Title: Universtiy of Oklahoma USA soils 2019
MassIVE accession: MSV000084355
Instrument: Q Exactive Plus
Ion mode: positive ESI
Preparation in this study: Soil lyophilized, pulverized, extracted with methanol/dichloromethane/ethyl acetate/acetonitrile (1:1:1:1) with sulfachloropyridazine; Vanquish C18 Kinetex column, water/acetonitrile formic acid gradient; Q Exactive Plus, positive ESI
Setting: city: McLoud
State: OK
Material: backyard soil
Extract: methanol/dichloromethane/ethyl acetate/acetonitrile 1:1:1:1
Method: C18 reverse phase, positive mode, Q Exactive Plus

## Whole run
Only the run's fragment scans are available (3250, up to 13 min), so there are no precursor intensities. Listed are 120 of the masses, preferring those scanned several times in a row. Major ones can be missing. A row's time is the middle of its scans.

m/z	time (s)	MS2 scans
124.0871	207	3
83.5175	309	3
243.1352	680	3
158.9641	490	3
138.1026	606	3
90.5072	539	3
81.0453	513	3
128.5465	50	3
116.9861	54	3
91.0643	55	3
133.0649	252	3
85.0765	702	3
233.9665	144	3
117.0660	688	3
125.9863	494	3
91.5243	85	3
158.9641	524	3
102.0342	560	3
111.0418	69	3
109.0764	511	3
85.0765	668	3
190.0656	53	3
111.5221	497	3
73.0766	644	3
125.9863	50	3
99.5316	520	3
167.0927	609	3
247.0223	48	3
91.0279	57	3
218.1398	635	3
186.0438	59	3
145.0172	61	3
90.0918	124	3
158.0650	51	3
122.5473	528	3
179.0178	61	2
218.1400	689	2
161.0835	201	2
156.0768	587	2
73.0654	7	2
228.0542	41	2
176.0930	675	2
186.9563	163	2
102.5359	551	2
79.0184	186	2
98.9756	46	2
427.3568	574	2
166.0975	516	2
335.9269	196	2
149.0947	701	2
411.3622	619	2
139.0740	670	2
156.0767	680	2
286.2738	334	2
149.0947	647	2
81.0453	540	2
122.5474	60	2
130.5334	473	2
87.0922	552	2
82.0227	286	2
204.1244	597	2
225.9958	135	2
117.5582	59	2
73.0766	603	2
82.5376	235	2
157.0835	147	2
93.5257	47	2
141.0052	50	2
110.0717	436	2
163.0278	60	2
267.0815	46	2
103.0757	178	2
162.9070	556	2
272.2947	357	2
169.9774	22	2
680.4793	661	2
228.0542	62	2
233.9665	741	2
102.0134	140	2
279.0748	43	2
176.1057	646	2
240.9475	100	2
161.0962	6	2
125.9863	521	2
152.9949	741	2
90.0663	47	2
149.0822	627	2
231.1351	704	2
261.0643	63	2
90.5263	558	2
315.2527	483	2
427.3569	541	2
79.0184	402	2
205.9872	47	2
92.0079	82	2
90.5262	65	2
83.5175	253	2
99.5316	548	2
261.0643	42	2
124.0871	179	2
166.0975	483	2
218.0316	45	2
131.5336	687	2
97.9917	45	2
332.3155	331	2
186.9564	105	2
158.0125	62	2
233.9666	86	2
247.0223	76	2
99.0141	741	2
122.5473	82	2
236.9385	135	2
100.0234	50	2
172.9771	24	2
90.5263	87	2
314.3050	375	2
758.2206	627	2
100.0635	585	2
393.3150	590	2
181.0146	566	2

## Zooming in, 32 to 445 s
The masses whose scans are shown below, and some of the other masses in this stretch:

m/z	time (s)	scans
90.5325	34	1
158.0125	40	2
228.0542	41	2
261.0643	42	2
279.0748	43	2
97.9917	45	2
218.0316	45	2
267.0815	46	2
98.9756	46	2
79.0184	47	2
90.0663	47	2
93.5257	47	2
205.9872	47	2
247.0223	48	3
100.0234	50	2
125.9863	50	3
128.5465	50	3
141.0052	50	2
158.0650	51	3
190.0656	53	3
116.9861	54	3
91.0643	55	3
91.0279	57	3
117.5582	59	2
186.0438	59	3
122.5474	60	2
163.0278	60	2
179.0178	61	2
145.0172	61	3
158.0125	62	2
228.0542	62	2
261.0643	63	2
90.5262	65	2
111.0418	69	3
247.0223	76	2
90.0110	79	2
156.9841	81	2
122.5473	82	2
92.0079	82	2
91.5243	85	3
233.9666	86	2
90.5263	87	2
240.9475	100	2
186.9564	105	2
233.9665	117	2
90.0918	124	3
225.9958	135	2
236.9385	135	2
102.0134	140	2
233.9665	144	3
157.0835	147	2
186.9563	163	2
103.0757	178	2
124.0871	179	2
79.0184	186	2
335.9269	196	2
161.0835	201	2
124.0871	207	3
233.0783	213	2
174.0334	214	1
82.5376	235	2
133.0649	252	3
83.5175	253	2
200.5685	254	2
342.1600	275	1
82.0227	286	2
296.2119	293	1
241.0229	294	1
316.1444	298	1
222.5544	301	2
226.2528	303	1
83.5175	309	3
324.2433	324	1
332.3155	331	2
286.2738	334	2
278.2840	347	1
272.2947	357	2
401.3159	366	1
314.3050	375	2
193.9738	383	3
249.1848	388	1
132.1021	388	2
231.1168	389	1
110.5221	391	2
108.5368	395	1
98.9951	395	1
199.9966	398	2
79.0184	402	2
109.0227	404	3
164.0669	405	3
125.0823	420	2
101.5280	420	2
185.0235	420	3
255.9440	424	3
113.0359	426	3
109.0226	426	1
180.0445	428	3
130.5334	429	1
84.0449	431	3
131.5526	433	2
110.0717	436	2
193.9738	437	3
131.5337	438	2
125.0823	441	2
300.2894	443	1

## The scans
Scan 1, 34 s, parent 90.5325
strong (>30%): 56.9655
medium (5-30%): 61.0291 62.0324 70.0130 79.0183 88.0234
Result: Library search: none. Formula: undetermined.

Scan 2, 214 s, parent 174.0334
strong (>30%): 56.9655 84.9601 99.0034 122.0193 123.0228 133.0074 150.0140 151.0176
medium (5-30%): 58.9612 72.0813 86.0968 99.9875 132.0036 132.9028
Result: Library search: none. Formula: undetermined.

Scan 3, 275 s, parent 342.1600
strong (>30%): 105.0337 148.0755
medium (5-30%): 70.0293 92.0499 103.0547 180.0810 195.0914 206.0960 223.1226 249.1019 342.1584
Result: Tentative composition C22H20N3O+. Confidence 0.51.
Fragment ions: m/z 70.0293 C3H4NO+; m/z 92.0499 C6H6N+; m/z 103.0547 C8H7+; m/z 105.0337 C7H5O+; m/z 148.0755 C9H10NO+; m/z 180.0810 C13H10N+; m/z 195.0914 C13H11N2+; m/z 206.0960 C15H12N+; m/z 223.1226 C15H15N2+; m/z 249.1019 C16H13N2O+; m/z 342.1584 precursor

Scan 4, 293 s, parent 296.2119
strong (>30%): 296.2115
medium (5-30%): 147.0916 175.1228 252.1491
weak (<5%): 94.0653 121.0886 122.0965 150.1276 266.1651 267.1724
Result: C19H26N3+; most likely C19H25N3 as [M+H]+. No structure assigned. Confidence 1.00.
Fragment ions: m/z 94.0653 C6H8N+; m/z 122.0965 C8H12N+; m/z 147.0916 C9H11N2+; m/z 150.1276 C10H16N+; m/z 175.1228 C11H15N2+; m/z 252.1491 C16H18N3+; m/z 266.1651 C17H20N3+; m/z 296.2115 precursor
Structure candidates for C19H25N3 [M+H]+, most likely first: CCNc1ccc(C(=N)c2ccc(N(CC)CC)cc2)cc1 (in silico) (0.17); CCN(CC)c1ccc(C(=N)c2ccc(N(C)C)cc2)cc1 (0.11); something else (0.72)

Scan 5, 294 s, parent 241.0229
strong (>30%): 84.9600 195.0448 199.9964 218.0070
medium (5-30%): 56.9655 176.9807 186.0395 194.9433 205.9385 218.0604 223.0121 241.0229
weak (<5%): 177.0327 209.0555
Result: Probably not a sample metabolite as such: calcium adduct ion, CaC6H12NO5Na+. Confidence 0.55.

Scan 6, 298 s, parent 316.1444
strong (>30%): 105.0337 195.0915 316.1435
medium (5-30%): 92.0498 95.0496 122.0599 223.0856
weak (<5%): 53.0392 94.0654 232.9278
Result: C20H18N3O+; most likely C20H17N3O as [M+H]+. No structure assigned. Confidence 1.00. Class: Benzene and substituted derivatives.
Fragment ions: m/z 92.0498 C6H6N+; m/z 95.0496 C6H7O+; m/z 105.0337 C7H5O+; m/z 122.0599 C7H8NO+; m/z 195.0915 C13H11N2+; m/z 316.1435 precursor
Structure candidates for C20H17N3O [M+H]+, most likely first: N-(N,N'-diphenylcarbamimidoyl)benzamide, O=C(NC(=Nc1ccccc1)Nc1ccccc1)c1ccccc1 (0.48); something else (0.52)

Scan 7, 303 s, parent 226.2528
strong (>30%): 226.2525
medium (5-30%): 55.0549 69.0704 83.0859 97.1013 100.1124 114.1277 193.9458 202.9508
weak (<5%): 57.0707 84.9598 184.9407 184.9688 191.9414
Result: C15H32N+; most likely C15H31N as [M+H]+. No structure assigned. Confidence 0.94.
Fragment ions: m/z 55.0549 C4H7+; m/z 57.0707 C4H9+; m/z 69.0704 C5H9+; m/z 83.0859 C6H11+; m/z 97.1013 C7H13+; m/z 100.1124 C6H14N+; m/z 114.1277 C7H16N+; m/z 226.2525 precursor

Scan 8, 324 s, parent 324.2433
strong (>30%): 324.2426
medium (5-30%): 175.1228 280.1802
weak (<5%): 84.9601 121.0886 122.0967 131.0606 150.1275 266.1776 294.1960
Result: Ion formula C21H30N3+; adduct and structure open. Confidence 0.91.
Fragment ions: m/z 122.0967 C8H12N+; m/z 131.0606 C8H7N2+; m/z 150.1275 C10H16N+; m/z 175.1228 C11H15N2+; m/z 280.1802 C18H22N3+; m/z 294.1960 C19H24N3+; m/z 324.2426 precursor

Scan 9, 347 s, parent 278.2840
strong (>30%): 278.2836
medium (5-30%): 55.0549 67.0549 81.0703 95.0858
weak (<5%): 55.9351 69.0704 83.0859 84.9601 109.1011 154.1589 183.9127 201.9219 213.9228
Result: C19H36N+; most likely C19H35N as [M+H]+. No structure assigned. Confidence 0.96.
Fragment ions: m/z 55.0549 C4H7+; m/z 67.0549 C5H7+; m/z 69.0704 C5H9+; m/z 81.0703 C6H9+; m/z 83.0859 C6H11+; m/z 95.0858 C7H11+; m/z 109.1011 C8H13+; m/z 154.1589 C10H20N+; m/z 278.2836 precursor

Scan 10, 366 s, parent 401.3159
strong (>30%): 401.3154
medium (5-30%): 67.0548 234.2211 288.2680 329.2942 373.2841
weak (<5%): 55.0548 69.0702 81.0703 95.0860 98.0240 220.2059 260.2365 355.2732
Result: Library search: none. Formula candidates: C25H41N2O2+ 0.47. Precursor loses C2H4 to 373.2841. Fragments with one fitting formula: 98.0240 C4H4NO2+, 95.0860 C7H11+, 81.0703 C6H9+, 69.0702 C5H9+, 67.0548 C5H7+, 55.0548 C4H7+.

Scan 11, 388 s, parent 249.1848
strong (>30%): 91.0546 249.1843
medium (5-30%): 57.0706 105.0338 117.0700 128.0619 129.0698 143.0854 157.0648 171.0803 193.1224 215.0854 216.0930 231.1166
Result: C16H25O2+; most likely C16H24O2 as [M+H]+. No structure assigned. Confidence 0.93.
Fragment ions: m/z 57.0706 C4H9+; m/z 91.0546 C7H7+; m/z 105.0338 C7H5O+; m/z 117.0700 C9H9+; m/z 129.0698 C10H9+; m/z 193.1224 C12H17O2+; m/z 249.1843 precursor

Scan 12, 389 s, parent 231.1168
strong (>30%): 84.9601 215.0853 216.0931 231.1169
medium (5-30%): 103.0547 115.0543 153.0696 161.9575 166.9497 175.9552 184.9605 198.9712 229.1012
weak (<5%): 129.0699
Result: Ion formula C18H15+; adduct and structure open. Confidence 1.00.
Fragment ions: m/z 103.0547 C8H7+; m/z 115.0543 C9H7+; m/z 129.0699 C10H9+; m/z 153.0696 C12H9+; m/z 215.0853 C17H11+; m/z 216.0931 C17H12+•; m/z 231.1169 precursor

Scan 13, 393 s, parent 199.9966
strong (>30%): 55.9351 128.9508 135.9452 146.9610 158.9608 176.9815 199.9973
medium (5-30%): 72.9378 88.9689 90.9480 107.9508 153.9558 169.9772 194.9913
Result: Likely inorganic or metal-containing ion. Confidence 0.80.

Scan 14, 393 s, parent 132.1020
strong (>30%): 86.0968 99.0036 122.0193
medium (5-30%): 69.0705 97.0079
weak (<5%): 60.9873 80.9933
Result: C6H14NO2+; most likely C6H13NO2 as [M+H]+. No structure assigned. Some main peaks are unassigned, so the spectrum may be mixed.

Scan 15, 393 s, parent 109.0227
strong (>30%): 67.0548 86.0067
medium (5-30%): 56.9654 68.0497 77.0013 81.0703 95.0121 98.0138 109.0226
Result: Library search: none. Formula: undetermined.

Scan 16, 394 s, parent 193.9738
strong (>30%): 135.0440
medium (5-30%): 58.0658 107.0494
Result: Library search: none. Formula: undetermined.

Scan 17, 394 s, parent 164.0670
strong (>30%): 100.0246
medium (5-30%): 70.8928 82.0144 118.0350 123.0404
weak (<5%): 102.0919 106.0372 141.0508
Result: Probably not a sample metabolite as such: magnesium adduct ion, MgC6H10N3O+. Confidence 0.56.

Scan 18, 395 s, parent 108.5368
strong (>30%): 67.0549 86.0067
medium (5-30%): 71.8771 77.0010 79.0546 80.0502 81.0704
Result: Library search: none. Formula: undetermined.

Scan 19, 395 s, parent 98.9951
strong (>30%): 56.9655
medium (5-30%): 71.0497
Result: Likely inorganic or metal-containing ion. A better scan would help confirm this. Confidence 0.78.

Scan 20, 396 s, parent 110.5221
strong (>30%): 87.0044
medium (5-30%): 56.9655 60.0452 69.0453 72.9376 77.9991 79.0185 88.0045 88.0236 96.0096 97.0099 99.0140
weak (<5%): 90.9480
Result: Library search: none. Formula: undetermined.

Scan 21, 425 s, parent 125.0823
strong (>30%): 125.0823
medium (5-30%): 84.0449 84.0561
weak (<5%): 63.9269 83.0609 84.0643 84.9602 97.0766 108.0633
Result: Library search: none. Formula: undetermined. Fragments with one fitting formula: 97.0766 C5H9N2+, 84.0449 C4H6NO+, 83.0609 C4H7N2+. Often a marker: 84.0449 (glutamate or glutamine fragment); isomers are possible.

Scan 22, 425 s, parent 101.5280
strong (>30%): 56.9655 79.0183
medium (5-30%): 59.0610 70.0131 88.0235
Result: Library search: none. Formula: undetermined.

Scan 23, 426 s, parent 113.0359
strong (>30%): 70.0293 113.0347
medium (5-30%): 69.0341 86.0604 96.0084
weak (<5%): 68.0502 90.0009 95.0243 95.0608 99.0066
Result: [M+H]+ of C4H4N2O2; best candidate, uncertain: Uracil, O=c1cc[nH]c(=O)[nH]1. Confidence 0.52.
Fragment ions: m/z 70.0293 C3H4NO+; m/z 95.0243 C4H3N2O+; m/z 96.0084 C4H2NO2+; m/z 113.0347 precursor
Structure candidates for C4H4N2O2 [M+H]+, most likely first: Uracil, O=c1cc[nH]c(=O)[nH]1 (0.52); something else (0.48)

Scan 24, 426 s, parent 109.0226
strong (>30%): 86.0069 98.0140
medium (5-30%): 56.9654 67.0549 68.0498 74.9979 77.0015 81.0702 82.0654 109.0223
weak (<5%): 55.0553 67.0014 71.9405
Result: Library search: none. Formula: undetermined.

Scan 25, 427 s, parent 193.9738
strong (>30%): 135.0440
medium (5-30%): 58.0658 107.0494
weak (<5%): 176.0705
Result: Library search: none. Formula: undetermined.

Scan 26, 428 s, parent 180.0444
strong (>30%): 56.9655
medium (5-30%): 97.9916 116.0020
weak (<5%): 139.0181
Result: Probably not a sample metabolite as such: calcium adduct ion, CaC6H10N3O+. Confidence 0.90.

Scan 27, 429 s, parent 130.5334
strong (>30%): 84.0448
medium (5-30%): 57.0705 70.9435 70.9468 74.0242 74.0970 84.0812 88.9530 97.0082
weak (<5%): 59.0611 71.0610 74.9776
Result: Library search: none. Formula: undetermined.

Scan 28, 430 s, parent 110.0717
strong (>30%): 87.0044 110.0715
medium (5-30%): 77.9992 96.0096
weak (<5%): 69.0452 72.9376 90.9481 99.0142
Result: C5H8N3+; most likely C5H7N3 as [M+H]+. No structure assigned. Some main peaks are unassigned, so the spectrum may be mixed.

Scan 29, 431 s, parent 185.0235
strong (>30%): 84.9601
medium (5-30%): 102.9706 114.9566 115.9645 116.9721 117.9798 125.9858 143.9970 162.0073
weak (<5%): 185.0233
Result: Likely inorganic or metal-containing ion. Confidence 0.80.

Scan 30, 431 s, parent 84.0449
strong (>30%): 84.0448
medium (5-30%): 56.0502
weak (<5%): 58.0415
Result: Ion formula C4H6NO+; adduct and structure open. A better scan would help confirm this. Confidence 0.97.
Fragment ions: m/z 56.0502 C3H6N+; m/z 84.0448 precursor

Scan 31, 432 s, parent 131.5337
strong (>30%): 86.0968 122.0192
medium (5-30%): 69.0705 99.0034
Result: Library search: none. Formula: undetermined.

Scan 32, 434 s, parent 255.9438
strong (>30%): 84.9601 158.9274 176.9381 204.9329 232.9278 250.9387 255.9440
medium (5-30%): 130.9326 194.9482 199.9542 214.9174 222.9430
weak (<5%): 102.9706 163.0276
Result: Likely inorganic or metal-containing ion. Confidence 0.80.

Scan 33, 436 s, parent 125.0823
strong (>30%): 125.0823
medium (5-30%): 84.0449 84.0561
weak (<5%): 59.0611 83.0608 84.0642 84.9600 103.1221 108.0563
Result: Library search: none. Formula: undetermined. Fragments with one fitting formula: 84.0449 C4H6NO+, 83.0608 C4H7N2+, 59.0611 C2H7N2+. Often a marker: 84.0449 (glutamate or glutamine fragment); isomers are possible.

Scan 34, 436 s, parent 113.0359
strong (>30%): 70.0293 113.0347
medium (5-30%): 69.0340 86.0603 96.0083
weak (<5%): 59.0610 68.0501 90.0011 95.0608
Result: [M+H]+ of C4H4N2O2; best candidate, uncertain: Uracil, O=c1cc[nH]c(=O)[nH]1. Confidence 0.52.
Fragment ions: m/z 70.0293 C3H4NO+; m/z 96.0083 C4H2NO2+; m/z 113.0347 precursor
Structure candidates for C4H4N2O2 [M+H]+, most likely first: Uracil, O=c1cc[nH]c(=O)[nH]1 (0.52); something else (0.48)

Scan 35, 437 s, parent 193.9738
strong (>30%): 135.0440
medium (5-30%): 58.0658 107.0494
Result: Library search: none. Formula: undetermined.

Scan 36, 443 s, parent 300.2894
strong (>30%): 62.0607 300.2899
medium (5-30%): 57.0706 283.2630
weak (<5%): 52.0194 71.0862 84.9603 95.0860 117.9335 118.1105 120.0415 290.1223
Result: Level 3: NAE 16:0 | C18H37NO2 | [M+H]+.
Fragment ions: m/z 57.0706 C4H9+; m/z 62.0607 C2H8NO+; m/z 71.0862 C5H11+; m/z 95.0860 C7H11+; m/z 283.2630 C18H35O2+; m/z 300.2899 precursor

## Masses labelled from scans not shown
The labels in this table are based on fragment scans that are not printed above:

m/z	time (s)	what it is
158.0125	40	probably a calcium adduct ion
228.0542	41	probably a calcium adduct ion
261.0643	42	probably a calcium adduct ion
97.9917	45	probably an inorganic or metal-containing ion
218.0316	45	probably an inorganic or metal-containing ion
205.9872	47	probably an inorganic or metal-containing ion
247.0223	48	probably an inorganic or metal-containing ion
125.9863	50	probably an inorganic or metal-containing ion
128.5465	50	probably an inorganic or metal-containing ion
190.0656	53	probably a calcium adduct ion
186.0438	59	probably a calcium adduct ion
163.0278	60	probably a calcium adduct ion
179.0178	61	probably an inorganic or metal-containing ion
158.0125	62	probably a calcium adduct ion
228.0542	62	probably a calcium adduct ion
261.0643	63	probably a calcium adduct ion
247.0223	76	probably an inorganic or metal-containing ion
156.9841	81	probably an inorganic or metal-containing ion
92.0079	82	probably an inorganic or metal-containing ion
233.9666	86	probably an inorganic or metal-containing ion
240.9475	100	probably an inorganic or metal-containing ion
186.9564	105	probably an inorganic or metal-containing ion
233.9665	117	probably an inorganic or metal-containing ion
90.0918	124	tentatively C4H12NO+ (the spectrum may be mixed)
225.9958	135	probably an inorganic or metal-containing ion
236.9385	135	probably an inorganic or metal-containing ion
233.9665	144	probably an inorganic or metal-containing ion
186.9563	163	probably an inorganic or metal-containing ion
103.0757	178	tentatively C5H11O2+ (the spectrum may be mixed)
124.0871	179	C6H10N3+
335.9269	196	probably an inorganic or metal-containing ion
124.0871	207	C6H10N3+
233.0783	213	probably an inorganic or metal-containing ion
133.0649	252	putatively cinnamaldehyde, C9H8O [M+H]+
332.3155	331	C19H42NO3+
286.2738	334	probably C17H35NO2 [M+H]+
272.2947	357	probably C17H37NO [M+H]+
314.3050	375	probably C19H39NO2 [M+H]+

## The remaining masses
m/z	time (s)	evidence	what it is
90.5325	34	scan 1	unassigned
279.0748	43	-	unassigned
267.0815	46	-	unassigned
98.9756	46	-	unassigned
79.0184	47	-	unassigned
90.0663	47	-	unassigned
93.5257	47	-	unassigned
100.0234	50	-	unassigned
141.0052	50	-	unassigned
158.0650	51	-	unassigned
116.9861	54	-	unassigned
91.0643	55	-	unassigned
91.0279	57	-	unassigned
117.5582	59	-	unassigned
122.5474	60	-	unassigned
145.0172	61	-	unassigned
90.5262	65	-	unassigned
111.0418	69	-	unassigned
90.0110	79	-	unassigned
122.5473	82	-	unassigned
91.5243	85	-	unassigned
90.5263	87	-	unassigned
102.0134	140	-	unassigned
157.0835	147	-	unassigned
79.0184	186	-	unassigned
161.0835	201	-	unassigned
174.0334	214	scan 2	unassigned
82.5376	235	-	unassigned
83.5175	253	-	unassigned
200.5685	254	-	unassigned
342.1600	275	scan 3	tentatively C22H20N3O+
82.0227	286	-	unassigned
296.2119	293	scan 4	probably C19H25N3 [M+H]+
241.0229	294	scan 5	probably a calcium adduct ion
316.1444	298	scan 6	probably C20H17N3O [M+H]+
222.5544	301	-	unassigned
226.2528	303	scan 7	probably C15H31N [M+H]+
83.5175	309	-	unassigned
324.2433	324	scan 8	C21H30N3+
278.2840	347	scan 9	probably C19H35N [M+H]+
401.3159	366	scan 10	unassigned
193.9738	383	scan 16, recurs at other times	unassigned (perhaps background, or a peak's tail)
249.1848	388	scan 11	probably C16H24O2 [M+H]+
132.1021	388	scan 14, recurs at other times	probably C6H13NO2 [M+H]+ (the spectrum may be mixed) (perhaps background, or a peak's tail)
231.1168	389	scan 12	C18H15+
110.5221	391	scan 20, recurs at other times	unassigned (perhaps background, or a peak's tail)
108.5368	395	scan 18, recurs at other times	unassigned (perhaps background, or a peak's tail)
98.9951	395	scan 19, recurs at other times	probably an inorganic or metal-containing ion (perhaps background, or a peak's tail)
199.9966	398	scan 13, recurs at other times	probably an inorganic or metal-containing ion (perhaps background, or a peak's tail)
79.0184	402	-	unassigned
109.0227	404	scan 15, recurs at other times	unassigned (perhaps background, or a peak's tail)
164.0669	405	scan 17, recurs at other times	probably a magnesium adduct ion (perhaps background, or a peak's tail)
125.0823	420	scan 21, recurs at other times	unassigned (perhaps background, or a peak's tail)
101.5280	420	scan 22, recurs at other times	unassigned (perhaps background, or a peak's tail)
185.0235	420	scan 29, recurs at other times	probably an inorganic or metal-containing ion (perhaps background, or a peak's tail)
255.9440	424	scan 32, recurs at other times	probably an inorganic or metal-containing ion (perhaps background, or a peak's tail)
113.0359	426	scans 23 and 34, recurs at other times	tentatively Uracil, C4H4N2O2 [M+H]+ (perhaps background, or a peak's tail)
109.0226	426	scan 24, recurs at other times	unassigned (perhaps background, or a peak's tail)
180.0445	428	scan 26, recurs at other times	probably a calcium adduct ion (perhaps background, or a peak's tail)
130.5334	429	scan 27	unassigned
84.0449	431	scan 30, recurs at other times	probably C4H6NO+ (perhaps background, or a peak's tail)
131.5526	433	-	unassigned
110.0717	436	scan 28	probably C5H7N3 [M+H]+ (the spectrum may be mixed)
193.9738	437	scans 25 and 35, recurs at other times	unassigned (perhaps background, or a peak's tail)
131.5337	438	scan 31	unassigned
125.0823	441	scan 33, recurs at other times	unassigned (perhaps background, or a peak's tail)
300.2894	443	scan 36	NAE 16:0, C18H37NO2 [M+H]+